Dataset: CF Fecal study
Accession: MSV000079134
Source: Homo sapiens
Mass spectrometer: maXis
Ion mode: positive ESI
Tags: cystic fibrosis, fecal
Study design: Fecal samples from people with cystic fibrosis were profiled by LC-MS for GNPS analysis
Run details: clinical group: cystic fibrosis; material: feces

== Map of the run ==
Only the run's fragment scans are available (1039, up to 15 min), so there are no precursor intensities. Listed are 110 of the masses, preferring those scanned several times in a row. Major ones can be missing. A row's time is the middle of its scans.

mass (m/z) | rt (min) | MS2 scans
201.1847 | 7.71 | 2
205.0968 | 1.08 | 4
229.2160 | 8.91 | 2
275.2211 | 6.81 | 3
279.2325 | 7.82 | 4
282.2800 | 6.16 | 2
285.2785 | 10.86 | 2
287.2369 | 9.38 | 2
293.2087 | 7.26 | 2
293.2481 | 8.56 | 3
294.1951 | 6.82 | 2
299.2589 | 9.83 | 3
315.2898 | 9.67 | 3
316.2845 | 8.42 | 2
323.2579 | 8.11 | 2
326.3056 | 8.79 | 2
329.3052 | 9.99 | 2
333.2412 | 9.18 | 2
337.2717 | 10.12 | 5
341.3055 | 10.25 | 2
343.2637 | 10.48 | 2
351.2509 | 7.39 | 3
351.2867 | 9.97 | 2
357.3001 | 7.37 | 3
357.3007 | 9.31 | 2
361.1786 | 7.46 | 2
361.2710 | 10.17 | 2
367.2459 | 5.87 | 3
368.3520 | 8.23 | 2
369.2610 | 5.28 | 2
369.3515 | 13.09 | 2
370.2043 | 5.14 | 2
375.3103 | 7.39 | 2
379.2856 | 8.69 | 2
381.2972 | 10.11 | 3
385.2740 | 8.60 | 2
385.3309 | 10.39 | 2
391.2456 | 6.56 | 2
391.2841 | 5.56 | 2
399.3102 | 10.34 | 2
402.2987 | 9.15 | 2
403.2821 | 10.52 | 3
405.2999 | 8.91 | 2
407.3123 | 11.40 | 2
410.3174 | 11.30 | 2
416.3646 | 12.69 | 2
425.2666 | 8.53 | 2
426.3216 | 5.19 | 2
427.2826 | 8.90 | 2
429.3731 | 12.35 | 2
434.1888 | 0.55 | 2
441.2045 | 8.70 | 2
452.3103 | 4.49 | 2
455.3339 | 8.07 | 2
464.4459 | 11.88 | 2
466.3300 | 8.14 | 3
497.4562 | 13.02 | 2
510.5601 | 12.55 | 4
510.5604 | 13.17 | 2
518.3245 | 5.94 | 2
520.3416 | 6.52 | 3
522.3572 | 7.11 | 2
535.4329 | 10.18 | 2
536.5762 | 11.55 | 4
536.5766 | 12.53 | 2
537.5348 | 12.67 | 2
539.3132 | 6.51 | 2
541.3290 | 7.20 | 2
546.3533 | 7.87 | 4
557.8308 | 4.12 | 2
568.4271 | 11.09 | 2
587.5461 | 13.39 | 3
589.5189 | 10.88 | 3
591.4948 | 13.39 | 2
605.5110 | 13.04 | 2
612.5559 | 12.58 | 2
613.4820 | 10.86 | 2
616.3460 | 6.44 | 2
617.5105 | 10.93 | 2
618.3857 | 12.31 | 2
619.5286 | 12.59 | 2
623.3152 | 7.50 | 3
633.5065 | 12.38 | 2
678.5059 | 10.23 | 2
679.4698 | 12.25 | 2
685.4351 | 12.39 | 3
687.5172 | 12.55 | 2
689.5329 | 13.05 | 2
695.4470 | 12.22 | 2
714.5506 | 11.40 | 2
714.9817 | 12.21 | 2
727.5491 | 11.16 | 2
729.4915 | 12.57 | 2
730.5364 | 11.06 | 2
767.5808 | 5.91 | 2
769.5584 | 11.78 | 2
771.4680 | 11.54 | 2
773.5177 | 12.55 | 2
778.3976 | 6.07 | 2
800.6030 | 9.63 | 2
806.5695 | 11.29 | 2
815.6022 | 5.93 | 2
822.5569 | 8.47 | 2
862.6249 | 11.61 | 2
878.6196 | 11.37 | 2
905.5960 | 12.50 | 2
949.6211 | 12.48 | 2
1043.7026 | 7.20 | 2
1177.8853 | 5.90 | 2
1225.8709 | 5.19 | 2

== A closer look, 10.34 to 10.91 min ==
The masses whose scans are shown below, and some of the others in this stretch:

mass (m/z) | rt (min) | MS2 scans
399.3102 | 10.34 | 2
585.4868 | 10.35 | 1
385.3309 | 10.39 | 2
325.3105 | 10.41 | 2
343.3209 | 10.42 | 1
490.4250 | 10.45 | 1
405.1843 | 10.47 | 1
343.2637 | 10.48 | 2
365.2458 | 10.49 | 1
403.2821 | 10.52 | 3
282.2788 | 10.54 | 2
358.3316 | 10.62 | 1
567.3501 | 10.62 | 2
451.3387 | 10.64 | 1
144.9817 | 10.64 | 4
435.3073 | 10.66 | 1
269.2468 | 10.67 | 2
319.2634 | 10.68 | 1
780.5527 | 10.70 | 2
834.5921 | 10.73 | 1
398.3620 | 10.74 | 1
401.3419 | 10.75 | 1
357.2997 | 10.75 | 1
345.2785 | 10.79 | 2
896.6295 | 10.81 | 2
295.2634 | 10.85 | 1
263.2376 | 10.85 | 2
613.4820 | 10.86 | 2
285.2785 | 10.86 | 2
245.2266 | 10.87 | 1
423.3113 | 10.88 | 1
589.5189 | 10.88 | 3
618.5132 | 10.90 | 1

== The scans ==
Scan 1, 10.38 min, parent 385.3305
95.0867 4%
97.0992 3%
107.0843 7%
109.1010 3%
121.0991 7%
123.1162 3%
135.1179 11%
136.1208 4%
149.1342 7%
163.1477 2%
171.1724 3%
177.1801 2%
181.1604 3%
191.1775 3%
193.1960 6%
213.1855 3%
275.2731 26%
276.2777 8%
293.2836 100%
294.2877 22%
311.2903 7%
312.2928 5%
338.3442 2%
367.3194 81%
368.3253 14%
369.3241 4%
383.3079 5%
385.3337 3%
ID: Formula candidates: C23H45O4+, score 0.94. If right, neutral C23H44O4, [M+H]+. If C23H45O4+: assigned ions: 367.3194 C23H43O3+, 293.2836 C20H37O+, 275.2731 C20H35+, 193.1960 C14H25+. Mass differences fit H2O to 367.3194.

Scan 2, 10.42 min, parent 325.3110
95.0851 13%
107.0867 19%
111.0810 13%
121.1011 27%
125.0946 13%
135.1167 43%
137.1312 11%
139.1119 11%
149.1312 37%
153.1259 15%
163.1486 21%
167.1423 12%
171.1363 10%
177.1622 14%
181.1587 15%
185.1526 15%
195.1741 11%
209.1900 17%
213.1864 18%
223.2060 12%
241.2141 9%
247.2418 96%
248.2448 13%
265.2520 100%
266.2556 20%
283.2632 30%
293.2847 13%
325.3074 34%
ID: Ion C21H41O2+, likely [M+H]+ of C21H40O2; structure open. Class: Fatty Acyls.
Peaks: 95.0851 C7H11+; 111.0810 C7H11O+; 121.1011 C9H13+; 135.1167 C10H15+; 139.1119 C9H15O+; 163.1486 C12H19+; 167.1423 C11H19O+; 181.1587 C12H21O+; 185.1526 C11H21O2+; 195.1741 C13H23O+; 209.1900 C14H25O+; 223.2060 C15H27O+; 247.2418 C18H31+; 265.2520 C18H33O+ (loss of C3H8O); 283.2632 C18H35O2+ (loss of C3H6); 293.2847 C20H37O+ (loss of CH4O); 325.3074 precursor

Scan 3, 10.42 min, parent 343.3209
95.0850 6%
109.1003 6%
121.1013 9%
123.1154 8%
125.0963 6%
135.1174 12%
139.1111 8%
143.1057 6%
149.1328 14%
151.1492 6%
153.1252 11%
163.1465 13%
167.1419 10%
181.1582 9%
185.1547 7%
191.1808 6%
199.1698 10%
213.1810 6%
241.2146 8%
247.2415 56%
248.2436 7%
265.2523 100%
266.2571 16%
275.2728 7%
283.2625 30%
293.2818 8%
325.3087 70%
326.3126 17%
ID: Ion C21H43O3+, likely [M+H]+ of C21H42O3; structure open. Class: Fatty Acyls.
Peaks: 95.0850 C7H11+; 109.1003 C8H13+; 121.1013 C9H13+; 125.0963 C8H13O+; 135.1174 C10H15+; 139.1111 C9H15O+; 143.1057 C8H15O2+; 149.1328 C11H17+; 167.1419 C11H19O+; 181.1582 C12H21O+; 199.1698 C12H23O2+; 241.2146 C15H29O2+; 247.2415 C18H31+; 265.2523 C18H33O+; 275.2728 C20H35+; 283.2625 C18H35O2+ (loss of C3H8O); 293.2818 C20H37O+; 325.3087 C21H41O2+ (loss of H2O)

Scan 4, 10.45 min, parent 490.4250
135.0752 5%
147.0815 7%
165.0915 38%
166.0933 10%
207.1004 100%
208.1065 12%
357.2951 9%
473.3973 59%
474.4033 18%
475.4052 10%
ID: [M+NH4]+ of C31H52O3; probably alpha-TOCHOPHERYL ACETATE, CC(=O)Oc1c(C)c(C)c2c(c1C)CCC(C)(CCCC(C)CCCC(C)CCCC(C)C)O2 or a near isomer. Class: Prenol lipids.
Peaks: 165.0915 C10H13O2+; 207.1004 C12H15O3+; 473.3973 C31H53O3+ (loss of NH3)

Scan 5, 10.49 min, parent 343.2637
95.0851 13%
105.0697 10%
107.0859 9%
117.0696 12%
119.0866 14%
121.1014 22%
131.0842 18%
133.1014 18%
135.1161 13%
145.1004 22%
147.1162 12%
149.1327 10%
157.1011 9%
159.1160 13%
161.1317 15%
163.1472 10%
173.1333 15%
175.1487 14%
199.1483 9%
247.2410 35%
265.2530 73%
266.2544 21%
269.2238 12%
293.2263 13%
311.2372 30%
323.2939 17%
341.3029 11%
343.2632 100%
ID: Composition C23H35O2+; not identified further.
Peaks: 95.0851 C7H11+; 105.0697 C8H9+; 107.0859 C8H11+; 117.0696 C9H9+; 121.1014 C9H13+; 133.1014 C10H13+; 135.1161 C10H15+; 145.1004 C11H13+; 147.1162 C11H15+; 149.1327 C11H17+; 157.1011 C12H13+; 159.1160 C12H15+; 161.1317 C12H17+; 163.1472 C12H19+; 173.1333 C13H17+; 175.1487 C13H19+; 199.1483 C15H19+; 247.2410 C18H31+ (loss of C5H4O2); 293.2263 C22H29+; 311.2372 C22H31O+ (loss of CH4O); 343.2632 precursor

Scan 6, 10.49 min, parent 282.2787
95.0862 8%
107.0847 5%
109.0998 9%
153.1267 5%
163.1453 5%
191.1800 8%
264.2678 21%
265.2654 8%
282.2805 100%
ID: Ion C18H36NO+, likely [M+H]+ of C18H35NO; structure open.
Peaks: 95.0862 C7H11+; 107.0847 C8H11+; 153.1267 C10H17O+; 264.2678 C18H34N+ (loss of H2O); 282.2805 precursor

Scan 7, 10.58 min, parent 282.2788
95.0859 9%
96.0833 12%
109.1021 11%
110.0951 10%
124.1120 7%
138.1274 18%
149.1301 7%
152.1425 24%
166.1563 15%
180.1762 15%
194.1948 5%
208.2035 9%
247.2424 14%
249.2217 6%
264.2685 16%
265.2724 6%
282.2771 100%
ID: Composition C18H36NO+; not identified further. A better scan would help confirm this.

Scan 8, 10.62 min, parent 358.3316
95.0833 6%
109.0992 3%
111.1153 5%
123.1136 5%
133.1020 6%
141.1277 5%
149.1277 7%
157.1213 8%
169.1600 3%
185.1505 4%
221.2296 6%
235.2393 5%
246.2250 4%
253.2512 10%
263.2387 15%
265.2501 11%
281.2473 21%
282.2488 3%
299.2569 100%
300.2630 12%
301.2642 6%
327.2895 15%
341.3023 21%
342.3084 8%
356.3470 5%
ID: Composition C21H44NO3+; not identified further.
Peaks: 141.1277 C9H17O+; 157.1213 C9H17O2+; 253.2512 C17H33O+; 281.2473 C18H33O2+; 299.2569 C18H35O3+ (loss of C3H9N); 327.2895 C20H39O3+ (loss of CH5N)

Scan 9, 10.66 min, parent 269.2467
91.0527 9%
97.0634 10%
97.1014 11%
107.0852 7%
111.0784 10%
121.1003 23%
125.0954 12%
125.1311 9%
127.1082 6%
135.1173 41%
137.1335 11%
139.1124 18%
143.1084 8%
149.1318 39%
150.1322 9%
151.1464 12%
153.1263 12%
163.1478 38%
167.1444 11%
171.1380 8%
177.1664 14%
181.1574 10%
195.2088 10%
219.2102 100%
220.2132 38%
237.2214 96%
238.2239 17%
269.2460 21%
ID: Composition C17H33O2+; not identified further. Class: Fatty Acyls.
Peaks: 97.1014 C7H13+; 107.0852 C8H11+; 121.1003 C9H13+; 125.0954 C8H13O+; 135.1173 C10H15+; 139.1124 C9H15O+; 153.1263 C10H17O+; 171.1380 C10H19O2+ (loss of C7H14); 181.1574 C12H21O+ (loss of C5H12O); 219.2102 C16H27+; 237.2214 C16H29O+ (loss of CH4O); 269.2460 precursor

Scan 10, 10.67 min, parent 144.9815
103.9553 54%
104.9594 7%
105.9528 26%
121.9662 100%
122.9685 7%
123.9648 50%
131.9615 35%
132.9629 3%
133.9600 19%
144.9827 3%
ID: Reads as inorganic or metal-containing ion.

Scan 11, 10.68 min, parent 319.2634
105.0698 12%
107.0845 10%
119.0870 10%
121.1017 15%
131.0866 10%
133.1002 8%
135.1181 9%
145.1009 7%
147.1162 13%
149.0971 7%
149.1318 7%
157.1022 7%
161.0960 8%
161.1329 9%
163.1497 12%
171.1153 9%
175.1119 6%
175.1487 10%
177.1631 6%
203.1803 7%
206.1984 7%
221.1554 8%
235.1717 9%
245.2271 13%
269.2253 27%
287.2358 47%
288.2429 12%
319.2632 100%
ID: A weak lead: FA 20:4 methyl ester, C21H34O2, [M+H]+.
Peaks: 105.0698 C8H9+; 107.0845 C8H11+; 121.1017 C9H13+; 133.1002 C10H13+; 145.1009 C11H13+; 147.1162 C11H15+; 149.1318 C11H17+; 161.0960 C11H13O+; 161.1329 C12H17+; 175.1119 C12H15O+; 175.1487 C13H19+; 177.1631 C13H21+; 203.1803 C15H23+; 245.2271 C18H29+ (loss of C3H6O2); 269.2253 C20H29+; 287.2358 C20H31O+ (loss of CH4O); 288.2429 C20H32O+•; 319.2632 precursor

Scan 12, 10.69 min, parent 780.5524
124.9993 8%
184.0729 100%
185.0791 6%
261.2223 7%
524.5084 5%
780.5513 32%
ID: [M+H]+ of PC 36:5, C44H78NO8P (rule-based lipid annotation). Only the total of carbons and double bonds is known.
Peaks: 124.9993 C2H6O4P+; 184.0729 C5H15NO4P+; 261.2223 C18H29O+; 780.5513 precursor

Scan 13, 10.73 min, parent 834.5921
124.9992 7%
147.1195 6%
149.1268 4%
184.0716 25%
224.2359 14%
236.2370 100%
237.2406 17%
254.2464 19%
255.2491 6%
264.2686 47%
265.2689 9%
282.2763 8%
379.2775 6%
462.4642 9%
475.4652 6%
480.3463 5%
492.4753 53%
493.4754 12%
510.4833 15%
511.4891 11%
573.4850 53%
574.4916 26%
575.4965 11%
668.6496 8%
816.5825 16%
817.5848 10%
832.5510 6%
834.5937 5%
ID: Ion C44H84NO13+, likely [M+H]+ of C44H83NO13; structure open. Class: Sphingolipids.
Peaks: 224.2359 C15H30N+; 236.2370 C16H30N+; 254.2464 C16H32NO+; 264.2686 C18H34N+; 462.4642 C31H60NO+; 492.4753 C32H62NO2+; 574.4916 C37H66O4+•; 816.5825 C44H82NO12+ (loss of H2O); 834.5937 precursor

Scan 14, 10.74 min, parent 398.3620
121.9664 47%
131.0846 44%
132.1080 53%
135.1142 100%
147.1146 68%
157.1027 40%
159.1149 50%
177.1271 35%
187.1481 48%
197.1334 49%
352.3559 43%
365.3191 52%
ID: Composition C24H48NO3+; not identified further. A better scan would help confirm this. Some main peaks are unassigned, so the spectrum may be mixed.

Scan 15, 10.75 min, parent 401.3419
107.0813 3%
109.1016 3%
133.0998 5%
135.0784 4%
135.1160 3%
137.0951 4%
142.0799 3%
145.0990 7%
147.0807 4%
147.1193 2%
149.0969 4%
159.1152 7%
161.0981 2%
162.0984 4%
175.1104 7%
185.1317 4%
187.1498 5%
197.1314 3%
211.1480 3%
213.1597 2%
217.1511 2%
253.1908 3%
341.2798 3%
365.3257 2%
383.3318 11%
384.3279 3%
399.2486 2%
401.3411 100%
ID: Composition C27H45O2+; not identified further.

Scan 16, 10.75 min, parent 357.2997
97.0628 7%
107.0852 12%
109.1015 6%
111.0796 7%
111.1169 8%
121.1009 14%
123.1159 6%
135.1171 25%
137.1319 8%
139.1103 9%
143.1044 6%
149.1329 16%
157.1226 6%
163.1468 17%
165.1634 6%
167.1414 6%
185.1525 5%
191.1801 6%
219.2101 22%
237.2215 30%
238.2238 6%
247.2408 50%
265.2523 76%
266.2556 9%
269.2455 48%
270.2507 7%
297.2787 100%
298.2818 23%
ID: Ion C21H41O4+, likely [M+H]+ of C21H40O4; structure open.
Candidates for C21H40O4 [M+H]+, with the chance of each: 0.07 methyl 10-acetyloxyoctadecanoate, CCCCCCCCC(CCCCCCCCC(=O)OC)OC(C)=O; 0.06 methyl 9-acetyloxyoctadecanoate, CCCCCCCCCC(CCCCCCCC(=O)OC)OC(C)=O; 0.05 methyl 3-acetyloxyoctadecanoate, CCCCCCCCCCCCCCCC(CC(=O)OC)OC(C)=O; 0.82 something else
Peaks: 107.0852 C8H11+; 109.1015 C8H13+; 111.0796 C7H11O+; 111.1169 C8H15+; 121.1009 C9H13+; 123.1159 C9H15+; 135.1171 C10H15+; 137.1319 C10H17+; 149.1329 C11H17+; 157.1226 C9H17O2+; 165.1634 C12H21+; 185.1525 C11H21O2+; 191.1801 C14H23+; 237.2215 C16H29O+; 247.2408 C18H31+; 265.2523 C18H33O+ (loss of C3H8O3); 269.2455 C17H33O2+ (loss of C4H8O2); 297.2787 C19H37O2+ (loss of C2H4O2)

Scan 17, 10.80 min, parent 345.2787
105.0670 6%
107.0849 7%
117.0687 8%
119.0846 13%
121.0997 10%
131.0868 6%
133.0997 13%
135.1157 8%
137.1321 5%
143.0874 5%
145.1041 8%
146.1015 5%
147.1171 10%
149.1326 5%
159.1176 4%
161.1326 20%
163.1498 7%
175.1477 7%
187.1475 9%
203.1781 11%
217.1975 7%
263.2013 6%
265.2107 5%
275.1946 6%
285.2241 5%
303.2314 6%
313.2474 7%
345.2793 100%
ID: Likely the lipid FA 22:5 methyl ester (C23H36O2, [M+H]+).
Peaks: 107.0849 C8H11+; 117.0687 C9H9+; 119.0846 C9H11+; 135.1157 C10H15+; 137.1321 C10H17+; 147.1171 C11H15+; 149.1326 C11H17+; 159.1176 C12H15+; 161.1326 C12H17+; 175.1477 C13H19+; 187.1475 C14H19+; 203.1781 C15H23+; 263.2013 C17H27O2+ (loss of C6H10); 303.2314 C20H31O2+ (loss of C3H6); 345.2793 precursor

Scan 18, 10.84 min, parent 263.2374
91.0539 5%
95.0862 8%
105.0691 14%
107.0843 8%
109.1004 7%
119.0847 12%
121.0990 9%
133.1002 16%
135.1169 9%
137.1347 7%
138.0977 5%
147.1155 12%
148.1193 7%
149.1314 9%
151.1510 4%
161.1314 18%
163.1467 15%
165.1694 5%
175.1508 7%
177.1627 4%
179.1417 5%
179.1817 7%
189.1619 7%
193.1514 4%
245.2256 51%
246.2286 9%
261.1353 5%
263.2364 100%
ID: Composition C18H31O+; not identified further. Class: Fatty Acyls. May be an in-source fragment.
Peaks: 91.0539 C7H7+; 95.0862 C7H11+; 105.0691 C8H9+; 109.1004 C8H13+; 119.0847 C9H11+; 133.1002 C10H13+; 135.1169 C10H15+; 149.1314 C11H17+; 161.1314 C12H17+; 177.1627 C13H21+ (loss of C5H10O); 179.1417 C12H19O+ (loss of C6H12); 245.2256 C18H29+ (loss of H2O); 263.2364 precursor

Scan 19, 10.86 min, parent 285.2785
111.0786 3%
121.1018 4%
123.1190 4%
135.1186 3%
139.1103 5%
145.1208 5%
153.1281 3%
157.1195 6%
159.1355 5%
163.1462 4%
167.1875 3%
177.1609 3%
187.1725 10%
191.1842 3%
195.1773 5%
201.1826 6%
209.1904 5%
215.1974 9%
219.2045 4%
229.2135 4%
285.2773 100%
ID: Ion C18H37O2+, likely [M+H]+ of C18H36O2; structure open.

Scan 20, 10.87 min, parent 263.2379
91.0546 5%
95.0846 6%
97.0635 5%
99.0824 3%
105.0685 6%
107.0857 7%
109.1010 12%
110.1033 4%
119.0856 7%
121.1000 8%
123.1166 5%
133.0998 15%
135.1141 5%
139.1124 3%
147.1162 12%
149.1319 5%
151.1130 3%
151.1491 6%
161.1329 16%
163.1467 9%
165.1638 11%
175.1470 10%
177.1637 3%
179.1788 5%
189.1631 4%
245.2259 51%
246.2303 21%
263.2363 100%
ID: Composition C18H31O+; not identified further. Class: Fatty Acyls. May be an in-source fragment.
Peaks: 91.0546 C7H7+; 95.0846 C7H11+; 107.0857 C8H11+; 109.1010 C8H13+; 119.0856 C9H11+; 121.1000 C9H13+; 123.1166 C9H15+; 139.1124 C9H15O+; 147.1162 C11H15+; 149.1319 C11H17+; 161.1329 C12H17+; 165.1638 C12H21+ (loss of C6H10O); 175.1470 C13H19+ (loss of C5H12O); 177.1637 C13H21+ (loss of C5H10O); 179.1788 C13H23+ (loss of C5H8O); 189.1631 C14H21+ (loss of C4H10O); 245.2259 C18H29+ (loss of H2O); 263.2363 precursor

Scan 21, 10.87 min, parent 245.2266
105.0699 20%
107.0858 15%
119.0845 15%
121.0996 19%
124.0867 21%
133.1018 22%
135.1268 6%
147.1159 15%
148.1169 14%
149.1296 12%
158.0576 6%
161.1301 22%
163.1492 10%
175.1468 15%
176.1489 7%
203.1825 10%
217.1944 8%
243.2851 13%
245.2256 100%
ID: Composition C18H29+; not identified further. This ion alone may not settle the call.

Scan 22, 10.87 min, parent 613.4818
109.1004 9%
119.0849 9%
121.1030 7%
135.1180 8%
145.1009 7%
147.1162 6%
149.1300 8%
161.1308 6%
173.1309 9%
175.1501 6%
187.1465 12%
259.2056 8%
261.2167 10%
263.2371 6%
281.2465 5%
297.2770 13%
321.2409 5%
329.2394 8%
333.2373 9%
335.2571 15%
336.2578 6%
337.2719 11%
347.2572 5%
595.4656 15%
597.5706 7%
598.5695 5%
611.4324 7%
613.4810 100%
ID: Best ion formula, uncertain: C39H65O5+.

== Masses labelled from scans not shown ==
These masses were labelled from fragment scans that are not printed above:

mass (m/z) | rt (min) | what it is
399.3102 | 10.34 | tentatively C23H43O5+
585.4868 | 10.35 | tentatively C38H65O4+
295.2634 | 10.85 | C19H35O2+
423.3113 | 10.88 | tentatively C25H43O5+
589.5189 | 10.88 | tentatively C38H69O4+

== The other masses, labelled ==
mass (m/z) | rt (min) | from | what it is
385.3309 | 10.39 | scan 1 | unlabelled
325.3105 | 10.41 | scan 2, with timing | probably [M+H-H2O]+ of the molecule that gives 343.3209 (C21H42O3)
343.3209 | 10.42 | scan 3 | probably C21H42O3 [M+H]+
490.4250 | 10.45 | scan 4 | likely alpha-TOCHOPHERYL ACETATE or an isomer, C31H52O3 [M+NH4]+
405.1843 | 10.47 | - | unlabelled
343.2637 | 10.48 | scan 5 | C23H35O2+
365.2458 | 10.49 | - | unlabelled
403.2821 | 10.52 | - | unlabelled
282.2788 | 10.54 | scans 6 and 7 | probably C18H35NO [M+H]+
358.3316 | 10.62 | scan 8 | C21H44NO3+
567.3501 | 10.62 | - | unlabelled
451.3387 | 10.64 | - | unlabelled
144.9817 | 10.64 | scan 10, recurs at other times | probably an inorganic or metal-containing ion (perhaps background, or a peak's tail)
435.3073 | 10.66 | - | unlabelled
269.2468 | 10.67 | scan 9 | C17H33O2+
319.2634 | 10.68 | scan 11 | tentatively FA 20:4 methyl ester, C21H34O2 [M+H]+
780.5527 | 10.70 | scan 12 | PC 36:5, C44H78NO8P [M+H]+
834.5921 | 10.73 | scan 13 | probably C44H83NO13 [M+H]+
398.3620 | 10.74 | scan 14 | probably C24H48NO3+ (the spectrum may be mixed)
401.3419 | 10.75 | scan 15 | probably C27H45O2+
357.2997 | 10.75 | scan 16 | probably C21H40O4 [M+H]+
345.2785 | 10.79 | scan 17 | likely FA 22:5 methyl ester, C23H36O2 [M+H]+
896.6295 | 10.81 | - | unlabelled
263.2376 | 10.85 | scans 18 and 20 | C18H31O+
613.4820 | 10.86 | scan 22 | tentatively C39H65O5+
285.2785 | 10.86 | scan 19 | probably C18H36O2 [M+H]+
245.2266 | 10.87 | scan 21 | probably C18H29+
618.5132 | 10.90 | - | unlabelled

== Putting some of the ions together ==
- At 10.42 min, 2 masses probably come from one molecule, C21H42O3: 343.3209 [M+H]+ and 325.3105 [M+H-H2O]+.